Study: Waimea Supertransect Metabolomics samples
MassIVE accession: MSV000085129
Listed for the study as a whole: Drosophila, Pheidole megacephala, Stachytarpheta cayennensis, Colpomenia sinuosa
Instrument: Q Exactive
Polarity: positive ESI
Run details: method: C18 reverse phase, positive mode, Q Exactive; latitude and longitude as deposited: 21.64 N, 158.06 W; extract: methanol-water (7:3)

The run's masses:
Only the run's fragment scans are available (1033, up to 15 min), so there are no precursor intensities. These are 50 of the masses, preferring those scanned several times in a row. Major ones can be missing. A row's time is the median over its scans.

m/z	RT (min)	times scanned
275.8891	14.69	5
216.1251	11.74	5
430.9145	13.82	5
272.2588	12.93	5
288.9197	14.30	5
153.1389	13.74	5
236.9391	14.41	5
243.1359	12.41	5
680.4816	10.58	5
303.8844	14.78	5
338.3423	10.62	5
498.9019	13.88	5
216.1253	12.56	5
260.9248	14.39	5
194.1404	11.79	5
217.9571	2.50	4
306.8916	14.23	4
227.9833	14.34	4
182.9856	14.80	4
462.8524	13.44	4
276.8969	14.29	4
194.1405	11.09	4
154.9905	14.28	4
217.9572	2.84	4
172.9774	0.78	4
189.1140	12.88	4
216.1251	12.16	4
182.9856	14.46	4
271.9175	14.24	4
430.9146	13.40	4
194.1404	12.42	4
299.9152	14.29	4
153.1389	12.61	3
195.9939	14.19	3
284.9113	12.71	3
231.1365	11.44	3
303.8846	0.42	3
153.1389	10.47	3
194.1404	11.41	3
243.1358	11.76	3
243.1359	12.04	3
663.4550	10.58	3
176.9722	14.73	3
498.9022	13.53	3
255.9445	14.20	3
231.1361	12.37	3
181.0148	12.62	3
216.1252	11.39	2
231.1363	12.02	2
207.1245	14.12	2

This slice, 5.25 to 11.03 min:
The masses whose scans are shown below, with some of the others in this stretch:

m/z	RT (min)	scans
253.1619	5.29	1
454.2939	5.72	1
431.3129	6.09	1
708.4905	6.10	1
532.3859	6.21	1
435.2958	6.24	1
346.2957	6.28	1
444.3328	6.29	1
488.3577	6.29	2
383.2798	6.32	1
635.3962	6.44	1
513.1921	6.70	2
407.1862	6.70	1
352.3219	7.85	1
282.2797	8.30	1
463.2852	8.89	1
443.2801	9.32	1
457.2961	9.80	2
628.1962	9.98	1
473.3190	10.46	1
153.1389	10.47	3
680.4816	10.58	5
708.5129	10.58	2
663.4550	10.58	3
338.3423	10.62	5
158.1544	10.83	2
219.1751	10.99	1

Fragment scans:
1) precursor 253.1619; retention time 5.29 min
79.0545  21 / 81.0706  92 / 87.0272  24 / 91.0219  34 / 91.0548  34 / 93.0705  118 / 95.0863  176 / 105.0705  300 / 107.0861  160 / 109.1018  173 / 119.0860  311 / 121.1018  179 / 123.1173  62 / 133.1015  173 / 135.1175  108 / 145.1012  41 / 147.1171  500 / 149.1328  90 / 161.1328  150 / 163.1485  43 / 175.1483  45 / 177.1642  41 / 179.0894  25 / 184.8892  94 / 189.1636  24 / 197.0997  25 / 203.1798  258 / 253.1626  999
Tentative composition C15H25OS+.
Annotated peaks:
- 79.0545: C6H7+
- 81.0706: C6H9+
- 87.0272: C4H7S+
- 91.0219: C3H7OS+
- 91.0548: C7H7+
- 93.0705: C7H9+
- 95.0863: C7H11+
- 105.0705: C8H9+
- 107.0861: C8H11+
- 109.1018: C8H13+
- 119.0860: C9H11+
- 121.1018: C9H13+
- 123.1173: C9H15+
- 133.1015: C10H13+
- 135.1175: C10H15+
- 145.1012: C11H13+
- 147.1171: C11H15+
- 149.1328: C11H17+
- 161.1328: C12H17+ loss of C3H8OS
- 163.1485: C12H19+ loss of C3H6OS
- 175.1483: C13H19+ loss of C2H6OS
- 177.1642: C13H21+ loss of C2H4OS
- 179.0894: C11H15S+ loss of C4H10O
- 189.1636: C14H21+ loss of CH4OS
- 197.0997: C11H17OS+ loss of C4H8
- 203.1798: C15H23+ loss of H2OS
- 253.1626: precursor

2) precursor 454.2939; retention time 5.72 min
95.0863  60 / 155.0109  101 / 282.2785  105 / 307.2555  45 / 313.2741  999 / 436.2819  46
Fragments are those of a lysophosphatidylethanolamine. Mass fits LPE 16:0, C21H44NO7P, as [M+H]+.
Annotated peaks:
- 95.0863: C7H11+
- 155.0109: C3H8O5P+
- 313.2741: C19H37O3+

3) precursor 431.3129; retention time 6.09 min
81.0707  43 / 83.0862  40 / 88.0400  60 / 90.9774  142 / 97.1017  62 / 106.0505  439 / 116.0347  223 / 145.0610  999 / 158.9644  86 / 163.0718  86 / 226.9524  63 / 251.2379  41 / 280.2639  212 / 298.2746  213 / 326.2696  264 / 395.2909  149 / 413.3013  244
C22H43N2O6+; most likely C22H42N2O6 as [M+H]+. No structure assigned.
Annotated peaks:
- 81.0707: C6H9+
- 83.0862: C6H11+
- 88.0400: C3H6NO2+
- 97.1017: C7H13+
- 106.0505: C3H8NO3+
- 116.0347: C4H6NO3+
- 145.0610: C5H9N2O3+
- 163.0718: C5H11N2O4+
- 251.2379: C17H31O+
- 280.2639: C18H34NO+
- 298.2746: C18H36NO2+
- 326.2696: C19H36NO3+
- 395.2909: C22H39N2O4+ loss of 2 H2O
- 413.3013: C22H41N2O5+ loss of H2O

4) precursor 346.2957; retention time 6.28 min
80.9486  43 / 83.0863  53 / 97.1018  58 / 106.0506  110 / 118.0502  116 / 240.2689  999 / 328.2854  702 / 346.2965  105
C19H40NO4+; most likely C19H39NO4 as [M+H]+. No structure assigned.
Annotated peaks:
- 83.0863: C6H11+
- 97.1018: C7H13+
- 106.0506: C3H8NO3+
- 118.0502: C4H8NO3+
- 240.2689: C16H34N+
- 328.2854: C19H38NO3+ loss of H2O
- 346.2965: precursor

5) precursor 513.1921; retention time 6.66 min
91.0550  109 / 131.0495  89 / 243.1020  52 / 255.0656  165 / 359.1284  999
C31H29O7+; most likely C31H28O7 as [M+H]+. No structure assigned.
Structure candidates for C31H28O7 [M+H]+, most likely first:
- COc1cc(O)c(C(c2ccccc2)c2c(O)c(C)c(O)c3c2OC(c2ccccc2)CC3=O)c(O)c1C, p=0.10
- not listed, p=0.90
Annotated peaks:
- 91.0550: C7H7+
- 131.0495: C9H7O+
- 243.1020: C15H15O3+
- 255.0656: C15H11O4+
- 359.1284: C23H19O4+

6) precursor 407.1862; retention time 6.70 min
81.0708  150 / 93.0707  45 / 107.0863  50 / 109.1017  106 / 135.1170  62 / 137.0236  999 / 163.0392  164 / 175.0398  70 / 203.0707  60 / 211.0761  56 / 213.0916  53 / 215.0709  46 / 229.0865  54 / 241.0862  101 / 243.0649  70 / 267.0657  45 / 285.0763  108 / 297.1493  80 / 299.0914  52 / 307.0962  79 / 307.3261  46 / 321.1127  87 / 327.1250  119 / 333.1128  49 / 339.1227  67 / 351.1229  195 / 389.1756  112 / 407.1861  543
Composition C25H27O5+; not identified further.
Annotated peaks:
- 81.0708: C6H9+
- 93.0707: C7H9+
- 107.0863: C8H11+
- 109.1017: C8H13+
- 135.1170: C10H15+
- 137.0236: C7H5O3+
- 163.0392: C9H7O3+
- 175.0398: C10H7O3+
- 203.0707: C12H11O3+
- 211.0761: C14H11O2+
- 213.0916: C14H13O2+
- 215.0709: C13H11O3+
- 229.0865: C14H13O3+
- 241.0862: C15H13O3+
- 267.0657: C16H11O4+
- 285.0763: C16H13O5+
- 297.1493: C19H21O3+
- 321.1127: C20H17O4+ loss of C5H10O
- 327.1250: C19H19O5+ loss of C6H8
- 333.1128: C21H17O4+ loss of C4H10O
- 351.1229: C21H19O5+ loss of C4H8
- 389.1756: C25H25O4+ loss of H2O
- 407.1861: precursor

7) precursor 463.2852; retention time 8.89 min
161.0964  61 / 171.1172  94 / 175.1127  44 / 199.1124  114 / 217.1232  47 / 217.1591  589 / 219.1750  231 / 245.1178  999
Tentative composition C30H39O4+.
Annotated peaks:
- 161.0964: C11H13O+
- 171.1172: C13H15+
- 175.1127: C12H15O+
- 199.1124: C14H15O+
- 217.1232: C14H17O2+
- 217.1591: C15H21O+
- 219.1750: C15H23O+
- 245.1178: C15H17O3+

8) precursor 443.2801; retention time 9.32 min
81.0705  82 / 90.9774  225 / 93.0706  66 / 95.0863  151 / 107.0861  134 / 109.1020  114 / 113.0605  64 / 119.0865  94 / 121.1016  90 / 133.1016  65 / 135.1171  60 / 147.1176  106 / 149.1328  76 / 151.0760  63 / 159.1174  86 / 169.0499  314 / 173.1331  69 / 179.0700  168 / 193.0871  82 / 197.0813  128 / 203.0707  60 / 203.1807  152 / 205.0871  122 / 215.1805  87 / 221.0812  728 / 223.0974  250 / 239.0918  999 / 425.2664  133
Composition C27H39O5+; not identified further.
Annotated peaks:
- 81.0705: C6H9+
- 93.0706: C7H9+
- 95.0863: C7H11+
- 107.0861: C8H11+
- 109.1020: C8H13+
- 113.0605: C6H9O2+
- 119.0865: C9H11+
- 121.1016: C9H13+
- 133.1016: C10H13+
- 135.1171: C10H15+
- 147.1176: C11H15+
- 149.1328: C11H17+
- 151.0760: C9H11O2+
- 159.1174: C12H15+
- 169.0499: C8H9O4+
- 173.1331: C13H17+
- 193.0871: C11H13O3+
- 197.0813: C10H13O4+
- 203.0707: C12H11O3+
- 203.1807: C15H23+
- 205.0871: C12H13O3+
- 215.1805: C16H23+
- 221.0812: C12H13O4+
- 223.0974: C12H15O4+
- 239.0918: C12H15O5+

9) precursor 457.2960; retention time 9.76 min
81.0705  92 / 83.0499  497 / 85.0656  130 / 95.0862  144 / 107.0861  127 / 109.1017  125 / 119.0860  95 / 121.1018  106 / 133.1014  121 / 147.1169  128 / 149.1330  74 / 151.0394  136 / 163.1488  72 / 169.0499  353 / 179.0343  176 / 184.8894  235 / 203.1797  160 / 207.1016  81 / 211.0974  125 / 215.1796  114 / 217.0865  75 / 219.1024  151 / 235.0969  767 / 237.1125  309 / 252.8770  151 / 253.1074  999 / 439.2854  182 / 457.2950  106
Composition C28H41O5+; not identified further.
Annotated peaks:
- 81.0705: C6H9+
- 83.0499: C5H7O+
- 85.0656: C5H9O+
- 95.0862: C7H11+
- 107.0861: C8H11+
- 109.1017: C8H13+
- 119.0860: C9H11+
- 121.1018: C9H13+
- 133.1014: C10H13+
- 147.1169: C11H15+
- 149.1330: C11H17+
- 151.0394: C8H7O3+
- 163.1488: C12H19+
- 169.0499: C8H9O4+
- 179.0343: C9H7O4+
- 203.1797: C15H23+
- 207.1016: C12H15O3+
- 211.0974: C11H15O4+
- 215.1796: C16H23+
- 217.0865: C13H13O3+
- 219.1024: C13H15O3+
- 235.0969: C13H15O4+
- 237.1125: C13H17O4+
- 253.1074: C13H17O5+
- 439.2854: C28H39O4+ loss of H2O
- 457.2950: precursor

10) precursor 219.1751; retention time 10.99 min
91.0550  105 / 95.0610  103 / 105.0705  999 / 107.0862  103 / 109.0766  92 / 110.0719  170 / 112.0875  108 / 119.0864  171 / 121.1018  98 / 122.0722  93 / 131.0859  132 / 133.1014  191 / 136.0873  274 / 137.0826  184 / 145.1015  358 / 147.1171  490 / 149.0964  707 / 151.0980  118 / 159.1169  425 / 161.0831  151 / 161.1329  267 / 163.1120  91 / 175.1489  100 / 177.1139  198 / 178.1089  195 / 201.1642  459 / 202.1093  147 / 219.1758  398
Composition C15H23O+; not identified further.
Annotated peaks:
- 91.0550: C7H7+
- 105.0705: C8H9+
- 107.0862: C8H11+
- 119.0864: C9H11+
- 121.1018: C9H13+ loss of C6H10O
- 131.0859: C10H11+ loss of C5H12O
- 133.1014: C10H13+ loss of C5H10O
- 145.1015: C11H13+ loss of C4H10O
- 147.1171: C11H15+ loss of C4H8O
- 149.0964: C10H13O+ loss of C5H10
- 159.1169: C12H15+ loss of C3H8O
- 161.1329: C12H17+ loss of C3H6O
- 163.1120: C11H15O+ loss of C4H8
- 175.1489: C13H19+ loss of C2H4O
- 201.1642: C15H21+ loss of H2O
- 219.1758: precursor

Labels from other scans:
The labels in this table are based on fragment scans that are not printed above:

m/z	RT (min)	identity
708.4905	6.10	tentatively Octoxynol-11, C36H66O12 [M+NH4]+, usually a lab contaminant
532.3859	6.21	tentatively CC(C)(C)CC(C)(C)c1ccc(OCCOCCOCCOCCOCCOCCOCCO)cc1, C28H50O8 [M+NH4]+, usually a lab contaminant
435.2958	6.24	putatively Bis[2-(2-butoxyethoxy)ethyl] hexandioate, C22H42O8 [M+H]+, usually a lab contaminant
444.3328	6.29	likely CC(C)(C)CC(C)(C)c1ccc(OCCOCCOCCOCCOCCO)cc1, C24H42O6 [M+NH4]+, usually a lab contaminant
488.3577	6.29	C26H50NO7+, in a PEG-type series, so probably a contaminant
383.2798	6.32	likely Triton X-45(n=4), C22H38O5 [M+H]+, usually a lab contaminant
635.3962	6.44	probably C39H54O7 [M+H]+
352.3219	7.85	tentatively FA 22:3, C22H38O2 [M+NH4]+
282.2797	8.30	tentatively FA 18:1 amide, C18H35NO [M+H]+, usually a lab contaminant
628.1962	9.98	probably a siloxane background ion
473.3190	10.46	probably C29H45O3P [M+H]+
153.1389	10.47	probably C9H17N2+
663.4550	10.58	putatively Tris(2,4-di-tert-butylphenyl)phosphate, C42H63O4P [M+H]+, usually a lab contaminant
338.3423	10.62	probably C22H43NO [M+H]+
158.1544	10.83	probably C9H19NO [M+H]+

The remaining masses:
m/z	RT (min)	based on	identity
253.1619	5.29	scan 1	tentatively C15H25OS+
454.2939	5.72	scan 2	LPE 16:0, C21H44NO7P [M+H]+
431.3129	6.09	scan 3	probably C22H42N2O6 [M+H]+
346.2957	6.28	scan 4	probably C19H39NO4 [M+H]+
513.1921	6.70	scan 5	probably C31H28O7 [M+H]+
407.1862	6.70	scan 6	C25H27O5+
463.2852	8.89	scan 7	tentatively C30H39O4+
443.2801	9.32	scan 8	C27H39O5+
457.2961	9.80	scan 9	C28H41O5+
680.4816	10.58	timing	probably [M+NH4]+ of the molecule that gives 663.4550 (putatively Tris(2,4-di-tert-butylphenyl)phosphate), usually a lab contaminant
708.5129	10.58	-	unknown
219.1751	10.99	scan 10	C15H23O+

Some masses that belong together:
- At 10.58 min, 2 masses probably come from one molecule, putatively Tris(2,4-di-tert-butylphenyl)phosphate (C42H63O4P), usually a lab contaminant: 663.4550 [M+H]+ and 680.4816 [M+NH4]+.